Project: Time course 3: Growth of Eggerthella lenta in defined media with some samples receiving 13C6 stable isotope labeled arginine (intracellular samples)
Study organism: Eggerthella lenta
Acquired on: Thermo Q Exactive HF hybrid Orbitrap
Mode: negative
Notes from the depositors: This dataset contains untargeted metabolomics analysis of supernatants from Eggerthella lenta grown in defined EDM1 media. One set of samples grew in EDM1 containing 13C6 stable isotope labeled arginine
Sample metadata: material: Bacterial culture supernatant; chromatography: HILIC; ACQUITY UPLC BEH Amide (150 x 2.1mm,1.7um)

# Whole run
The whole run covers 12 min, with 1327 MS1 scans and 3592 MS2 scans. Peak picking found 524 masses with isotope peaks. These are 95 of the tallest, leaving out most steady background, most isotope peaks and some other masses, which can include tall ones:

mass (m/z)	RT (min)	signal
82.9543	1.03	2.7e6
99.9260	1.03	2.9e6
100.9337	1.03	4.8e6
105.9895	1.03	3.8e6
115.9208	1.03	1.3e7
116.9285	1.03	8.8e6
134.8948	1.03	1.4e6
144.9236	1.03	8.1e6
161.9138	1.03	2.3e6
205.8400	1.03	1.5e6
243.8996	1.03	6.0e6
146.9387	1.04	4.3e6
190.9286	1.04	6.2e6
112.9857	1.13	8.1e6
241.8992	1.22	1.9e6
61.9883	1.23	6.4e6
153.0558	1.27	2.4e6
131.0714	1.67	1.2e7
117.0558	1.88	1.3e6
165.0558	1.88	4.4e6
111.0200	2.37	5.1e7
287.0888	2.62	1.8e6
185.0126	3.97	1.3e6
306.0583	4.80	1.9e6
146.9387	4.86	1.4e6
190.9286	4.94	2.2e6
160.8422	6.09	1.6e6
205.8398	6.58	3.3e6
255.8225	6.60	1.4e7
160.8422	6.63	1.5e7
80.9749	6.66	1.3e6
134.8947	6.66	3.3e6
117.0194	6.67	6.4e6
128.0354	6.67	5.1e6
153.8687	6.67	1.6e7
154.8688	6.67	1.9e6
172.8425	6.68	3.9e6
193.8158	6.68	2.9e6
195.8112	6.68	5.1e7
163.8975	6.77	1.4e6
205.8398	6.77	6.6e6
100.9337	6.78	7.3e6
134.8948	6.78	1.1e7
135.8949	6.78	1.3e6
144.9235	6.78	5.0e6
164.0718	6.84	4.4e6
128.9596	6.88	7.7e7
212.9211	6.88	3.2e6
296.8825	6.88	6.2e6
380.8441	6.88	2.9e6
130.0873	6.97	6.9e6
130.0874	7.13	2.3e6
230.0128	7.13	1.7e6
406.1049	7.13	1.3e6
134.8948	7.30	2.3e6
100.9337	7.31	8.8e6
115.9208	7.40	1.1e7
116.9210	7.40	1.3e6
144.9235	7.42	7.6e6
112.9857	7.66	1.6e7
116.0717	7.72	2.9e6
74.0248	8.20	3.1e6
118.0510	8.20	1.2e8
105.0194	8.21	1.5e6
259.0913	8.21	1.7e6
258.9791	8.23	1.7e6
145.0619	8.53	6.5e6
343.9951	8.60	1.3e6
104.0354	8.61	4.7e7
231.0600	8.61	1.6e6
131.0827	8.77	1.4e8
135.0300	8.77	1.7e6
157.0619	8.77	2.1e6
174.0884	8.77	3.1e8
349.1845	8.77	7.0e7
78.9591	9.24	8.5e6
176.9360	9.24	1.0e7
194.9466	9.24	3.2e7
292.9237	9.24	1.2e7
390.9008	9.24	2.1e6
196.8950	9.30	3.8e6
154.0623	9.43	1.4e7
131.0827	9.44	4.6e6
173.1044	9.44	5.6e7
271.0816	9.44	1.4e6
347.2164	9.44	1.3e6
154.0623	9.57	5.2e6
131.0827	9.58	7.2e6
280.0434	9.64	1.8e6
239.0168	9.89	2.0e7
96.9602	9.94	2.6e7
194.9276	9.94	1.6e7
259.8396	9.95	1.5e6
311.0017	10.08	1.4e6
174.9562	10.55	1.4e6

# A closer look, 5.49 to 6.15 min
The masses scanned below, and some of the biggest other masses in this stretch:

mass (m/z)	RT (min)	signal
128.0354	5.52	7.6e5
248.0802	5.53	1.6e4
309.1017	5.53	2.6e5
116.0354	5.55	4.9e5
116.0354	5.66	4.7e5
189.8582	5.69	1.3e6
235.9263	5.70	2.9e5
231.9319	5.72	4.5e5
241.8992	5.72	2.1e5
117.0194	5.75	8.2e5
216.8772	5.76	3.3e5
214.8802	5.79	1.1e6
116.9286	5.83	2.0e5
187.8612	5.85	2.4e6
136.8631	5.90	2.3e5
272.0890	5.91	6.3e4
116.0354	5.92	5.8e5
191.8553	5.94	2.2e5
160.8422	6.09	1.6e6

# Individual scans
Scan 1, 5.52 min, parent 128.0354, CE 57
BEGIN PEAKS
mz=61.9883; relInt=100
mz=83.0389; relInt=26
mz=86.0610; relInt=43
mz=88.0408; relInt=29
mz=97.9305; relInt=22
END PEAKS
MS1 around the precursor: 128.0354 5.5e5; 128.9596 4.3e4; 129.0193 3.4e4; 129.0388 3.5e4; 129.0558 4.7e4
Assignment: Ion formula C5H6NO3-; adduct and structure open.

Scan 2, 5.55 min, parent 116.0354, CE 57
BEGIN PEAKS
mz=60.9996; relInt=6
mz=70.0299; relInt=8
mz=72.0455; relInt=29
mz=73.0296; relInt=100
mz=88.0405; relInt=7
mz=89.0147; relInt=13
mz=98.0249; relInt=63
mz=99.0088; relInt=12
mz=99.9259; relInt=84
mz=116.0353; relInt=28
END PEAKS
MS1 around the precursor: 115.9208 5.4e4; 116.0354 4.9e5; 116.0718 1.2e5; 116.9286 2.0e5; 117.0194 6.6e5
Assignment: Ion formula C4H6NO3-; adduct and structure open.
Fragment ions: 70.0299 C3H4NO- (loss of CH2O2); 72.0455 C3H6NO- (loss of CO2); 73.0296 C3H5O2- (loss of HNCO); 88.0405 C3H6NO2- (loss of CO); 98.0249 C4H4NO2- (loss of H2O); 99.0088 C4H3O3- (loss of NH3); 116.0353 C4H6NO3- precursor

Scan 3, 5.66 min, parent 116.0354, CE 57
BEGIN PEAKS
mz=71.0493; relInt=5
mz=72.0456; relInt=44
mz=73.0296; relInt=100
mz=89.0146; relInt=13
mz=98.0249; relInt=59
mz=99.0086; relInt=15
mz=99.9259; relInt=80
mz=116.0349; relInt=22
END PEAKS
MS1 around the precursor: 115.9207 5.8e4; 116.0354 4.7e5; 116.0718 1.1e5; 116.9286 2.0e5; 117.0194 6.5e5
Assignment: Ion formula C4H6NO3-; adduct and structure open.
Fragment ions: 72.0456 C3H6NO- (loss of CO2); 73.0296 C3H5O2- (loss of HNCO); 98.0249 C4H4NO2- (loss of H2O); 99.0086 C4H3O3- (loss of NH3); 116.0349 C4H6NO3- precursor

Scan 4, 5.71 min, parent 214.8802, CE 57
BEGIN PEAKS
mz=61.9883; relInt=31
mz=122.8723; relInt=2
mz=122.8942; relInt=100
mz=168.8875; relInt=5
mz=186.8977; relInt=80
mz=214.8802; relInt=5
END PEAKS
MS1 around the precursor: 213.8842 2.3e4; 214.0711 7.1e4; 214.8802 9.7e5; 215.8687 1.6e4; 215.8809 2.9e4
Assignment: Reads as inorganic or metal-containing ion.

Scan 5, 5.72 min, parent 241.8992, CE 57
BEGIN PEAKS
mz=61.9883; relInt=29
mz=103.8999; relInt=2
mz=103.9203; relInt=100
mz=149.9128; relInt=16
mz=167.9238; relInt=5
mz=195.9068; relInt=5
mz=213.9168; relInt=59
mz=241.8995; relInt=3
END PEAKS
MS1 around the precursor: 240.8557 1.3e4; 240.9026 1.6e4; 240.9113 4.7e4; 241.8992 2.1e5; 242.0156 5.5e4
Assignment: Reads as inorganic or metal-containing ion.

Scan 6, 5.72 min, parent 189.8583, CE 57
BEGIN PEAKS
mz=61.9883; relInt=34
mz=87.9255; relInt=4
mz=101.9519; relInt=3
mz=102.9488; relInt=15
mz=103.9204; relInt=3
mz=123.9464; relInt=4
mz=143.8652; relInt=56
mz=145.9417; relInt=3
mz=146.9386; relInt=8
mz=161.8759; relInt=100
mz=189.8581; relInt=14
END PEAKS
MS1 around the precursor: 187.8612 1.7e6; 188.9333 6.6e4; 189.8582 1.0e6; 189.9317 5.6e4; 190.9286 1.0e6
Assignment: Reads as inorganic or metal-containing ion.

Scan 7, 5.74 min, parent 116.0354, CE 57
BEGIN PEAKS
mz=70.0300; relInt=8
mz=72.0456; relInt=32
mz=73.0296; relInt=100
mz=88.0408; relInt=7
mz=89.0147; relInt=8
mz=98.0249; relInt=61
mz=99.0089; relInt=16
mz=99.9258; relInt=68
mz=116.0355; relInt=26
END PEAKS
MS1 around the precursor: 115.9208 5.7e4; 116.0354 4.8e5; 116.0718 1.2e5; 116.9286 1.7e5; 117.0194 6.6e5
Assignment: Ion formula C4H6NO3-; adduct and structure open.
Fragment ions: 70.0300 C3H4NO- (loss of CH2O2); 72.0456 C3H6NO- (loss of CO2); 73.0296 C3H5O2- (loss of HNCO); 88.0408 C3H6NO2- (loss of CO); 98.0249 C4H4NO2- (loss of H2O); 99.0089 C4H3O3- (loss of NH3); 116.0355 C4H6NO3- precursor

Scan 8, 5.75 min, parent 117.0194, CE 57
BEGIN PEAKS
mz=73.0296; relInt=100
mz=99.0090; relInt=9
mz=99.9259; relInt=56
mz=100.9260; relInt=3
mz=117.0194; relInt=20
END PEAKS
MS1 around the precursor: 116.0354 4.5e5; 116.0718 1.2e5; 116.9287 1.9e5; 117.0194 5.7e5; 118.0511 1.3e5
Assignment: [M-H]- of C4H6O4, probably Succinic acid, O=C(O)CCC(=O)O.
Fragment ions: 73.0296 C3H5O2- (loss of CO2); 99.0090 C4H3O3- (loss of H2O); 117.0194 C4H5O4- precursor
Ranked candidates for C4H6O4 [M-H]-: Succinic acid, O=C(O)CCC(=O)O (75%); something else (25%)

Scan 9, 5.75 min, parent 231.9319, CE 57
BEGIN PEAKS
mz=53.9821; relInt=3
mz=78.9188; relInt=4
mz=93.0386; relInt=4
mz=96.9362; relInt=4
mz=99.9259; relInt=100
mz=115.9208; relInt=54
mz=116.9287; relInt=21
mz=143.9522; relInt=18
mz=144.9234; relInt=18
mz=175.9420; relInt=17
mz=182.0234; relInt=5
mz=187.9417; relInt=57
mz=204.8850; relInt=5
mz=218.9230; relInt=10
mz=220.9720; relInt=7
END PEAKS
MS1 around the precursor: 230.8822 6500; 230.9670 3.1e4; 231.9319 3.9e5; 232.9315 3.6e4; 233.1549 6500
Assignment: Reads as inorganic or metal-containing ion.

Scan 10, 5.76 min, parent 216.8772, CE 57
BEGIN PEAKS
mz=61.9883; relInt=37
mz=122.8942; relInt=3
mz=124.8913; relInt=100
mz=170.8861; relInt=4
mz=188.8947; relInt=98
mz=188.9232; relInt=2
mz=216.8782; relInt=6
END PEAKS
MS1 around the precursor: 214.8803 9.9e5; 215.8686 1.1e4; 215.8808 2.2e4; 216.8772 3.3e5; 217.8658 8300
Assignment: Reads as inorganic or metal-containing ion.

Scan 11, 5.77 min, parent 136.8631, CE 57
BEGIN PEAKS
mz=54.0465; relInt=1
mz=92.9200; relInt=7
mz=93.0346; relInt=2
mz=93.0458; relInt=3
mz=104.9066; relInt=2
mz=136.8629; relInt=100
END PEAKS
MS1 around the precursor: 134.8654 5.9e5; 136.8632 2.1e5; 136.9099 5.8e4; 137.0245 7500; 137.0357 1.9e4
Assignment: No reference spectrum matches. Formula: undetermined.

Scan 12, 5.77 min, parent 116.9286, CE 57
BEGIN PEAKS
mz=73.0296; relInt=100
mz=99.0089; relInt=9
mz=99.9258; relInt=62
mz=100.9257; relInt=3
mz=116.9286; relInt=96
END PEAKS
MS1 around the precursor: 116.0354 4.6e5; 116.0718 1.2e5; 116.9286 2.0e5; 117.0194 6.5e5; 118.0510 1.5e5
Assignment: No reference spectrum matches. Formula: undetermined. The spectrum may be mixed.

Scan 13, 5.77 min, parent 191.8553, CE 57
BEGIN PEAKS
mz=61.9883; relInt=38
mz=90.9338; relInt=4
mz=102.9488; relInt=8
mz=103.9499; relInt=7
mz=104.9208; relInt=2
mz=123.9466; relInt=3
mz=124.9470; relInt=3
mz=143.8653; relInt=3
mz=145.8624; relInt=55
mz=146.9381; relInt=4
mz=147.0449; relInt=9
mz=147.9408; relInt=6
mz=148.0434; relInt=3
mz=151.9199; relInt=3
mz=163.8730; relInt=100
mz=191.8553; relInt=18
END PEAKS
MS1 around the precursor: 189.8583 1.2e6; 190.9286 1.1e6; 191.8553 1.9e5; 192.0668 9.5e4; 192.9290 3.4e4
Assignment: Reads as inorganic or metal-containing ion.

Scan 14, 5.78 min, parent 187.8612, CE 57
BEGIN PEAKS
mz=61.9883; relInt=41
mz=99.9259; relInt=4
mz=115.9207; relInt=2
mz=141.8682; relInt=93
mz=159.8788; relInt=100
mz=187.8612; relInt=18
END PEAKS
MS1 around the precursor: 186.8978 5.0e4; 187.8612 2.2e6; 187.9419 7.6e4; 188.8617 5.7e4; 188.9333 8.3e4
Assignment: Reads as inorganic or metal-containing ion.

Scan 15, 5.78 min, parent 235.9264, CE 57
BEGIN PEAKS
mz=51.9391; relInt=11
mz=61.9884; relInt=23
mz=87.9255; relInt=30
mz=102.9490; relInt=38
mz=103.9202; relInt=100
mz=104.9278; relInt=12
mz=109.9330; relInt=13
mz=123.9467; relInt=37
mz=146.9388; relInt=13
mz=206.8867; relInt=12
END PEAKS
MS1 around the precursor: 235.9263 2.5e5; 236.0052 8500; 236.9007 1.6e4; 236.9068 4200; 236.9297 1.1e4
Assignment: Reads as inorganic or metal-containing ion.

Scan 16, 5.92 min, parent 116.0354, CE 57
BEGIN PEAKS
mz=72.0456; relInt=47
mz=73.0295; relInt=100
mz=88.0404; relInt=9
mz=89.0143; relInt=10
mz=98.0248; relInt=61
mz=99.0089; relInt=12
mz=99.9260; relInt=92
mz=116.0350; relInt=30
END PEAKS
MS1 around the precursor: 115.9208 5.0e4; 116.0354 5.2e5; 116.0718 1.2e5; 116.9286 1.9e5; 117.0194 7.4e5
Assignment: Ion formula C4H6NO3-; adduct and structure open.
Fragment ions: 72.0456 C3H6NO- (loss of CO2); 73.0295 C3H5O2- (loss of HNCO); 88.0404 C3H6NO2- (loss of CO); 98.0248 C4H4NO2- (loss of H2O); 99.0089 C4H3O3- (loss of NH3); 116.0350 C4H6NO3- precursor

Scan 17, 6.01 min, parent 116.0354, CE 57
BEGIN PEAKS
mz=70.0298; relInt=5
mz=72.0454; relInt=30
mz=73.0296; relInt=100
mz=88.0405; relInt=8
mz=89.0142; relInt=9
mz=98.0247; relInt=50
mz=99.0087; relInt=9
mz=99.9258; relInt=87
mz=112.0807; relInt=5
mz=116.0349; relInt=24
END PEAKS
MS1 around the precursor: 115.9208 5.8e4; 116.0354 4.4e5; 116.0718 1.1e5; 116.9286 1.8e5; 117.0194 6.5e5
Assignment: Ion formula C4H6NO3-; adduct and structure open.
Fragment ions: 70.0298 C3H4NO- (loss of CH2O2); 72.0454 C3H6NO- (loss of CO2); 73.0296 C3H5O2- (loss of HNCO); 88.0405 C3H6NO2- (loss of CO); 98.0247 C4H4NO2- (loss of H2O); 99.0087 C4H3O3- (loss of NH3); 116.0349 C4H6NO3- precursor

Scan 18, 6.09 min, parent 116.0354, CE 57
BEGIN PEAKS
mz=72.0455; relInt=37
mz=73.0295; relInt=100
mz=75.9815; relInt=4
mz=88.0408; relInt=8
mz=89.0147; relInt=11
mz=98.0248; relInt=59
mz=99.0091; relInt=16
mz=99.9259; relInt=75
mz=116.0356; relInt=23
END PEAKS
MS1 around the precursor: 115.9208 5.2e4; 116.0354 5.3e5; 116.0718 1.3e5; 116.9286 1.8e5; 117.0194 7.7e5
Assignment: Ion formula C4H6NO3-; adduct and structure open.
Fragment ions: 72.0455 C3H6NO- (loss of CO2); 73.0295 C3H5O2- (loss of HNCO); 88.0408 C3H6NO2- (loss of CO); 98.0248 C4H4NO2- (loss of H2O); 99.0091 C4H3O3- (loss of NH3); 116.0356 C4H6NO3- precursor

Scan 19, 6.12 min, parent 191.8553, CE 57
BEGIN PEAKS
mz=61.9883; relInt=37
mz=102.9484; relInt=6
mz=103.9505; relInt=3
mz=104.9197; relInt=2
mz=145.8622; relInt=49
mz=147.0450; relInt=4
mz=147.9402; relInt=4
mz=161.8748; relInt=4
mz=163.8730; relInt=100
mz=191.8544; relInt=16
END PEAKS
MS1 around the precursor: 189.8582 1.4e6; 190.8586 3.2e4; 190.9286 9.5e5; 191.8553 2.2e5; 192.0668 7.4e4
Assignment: Reads as inorganic or metal-containing ion.

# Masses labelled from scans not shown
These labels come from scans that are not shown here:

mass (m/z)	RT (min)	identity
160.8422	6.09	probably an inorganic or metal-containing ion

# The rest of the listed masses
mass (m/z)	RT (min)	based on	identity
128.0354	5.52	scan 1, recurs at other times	C5H6NO3- (perhaps background, or a peak's tail)
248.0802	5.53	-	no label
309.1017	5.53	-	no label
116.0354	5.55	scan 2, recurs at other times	C4H6NO3- (perhaps background, or a peak's tail)
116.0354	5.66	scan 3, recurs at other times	C4H6NO3- (perhaps background, or a peak's tail)
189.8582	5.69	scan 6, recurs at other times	probably an inorganic or metal-containing ion (perhaps background, or a peak's tail)
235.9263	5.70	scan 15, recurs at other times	probably an inorganic or metal-containing ion (perhaps background, or a peak's tail)
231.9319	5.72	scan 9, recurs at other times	probably an inorganic or metal-containing ion (perhaps background, or a peak's tail)
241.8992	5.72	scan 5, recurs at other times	probably an inorganic or metal-containing ion (perhaps background, or a peak's tail)
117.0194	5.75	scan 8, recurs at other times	likely Succinic acid, C4H6O4 [M-H]- (perhaps background, or a peak's tail)
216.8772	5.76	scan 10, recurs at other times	probably an inorganic or metal-containing ion (perhaps background, or a peak's tail)
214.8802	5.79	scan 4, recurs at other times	probably an inorganic or metal-containing ion (perhaps background, or a peak's tail)
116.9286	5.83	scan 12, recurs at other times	no label (perhaps background, or a peak's tail)
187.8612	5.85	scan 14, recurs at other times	probably an inorganic or metal-containing ion (perhaps background, or a peak's tail)
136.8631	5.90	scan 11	no label
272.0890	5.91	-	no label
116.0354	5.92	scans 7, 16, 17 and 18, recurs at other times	C4H6NO3- (perhaps background, or a peak's tail)
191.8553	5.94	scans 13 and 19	probably an inorganic or metal-containing ion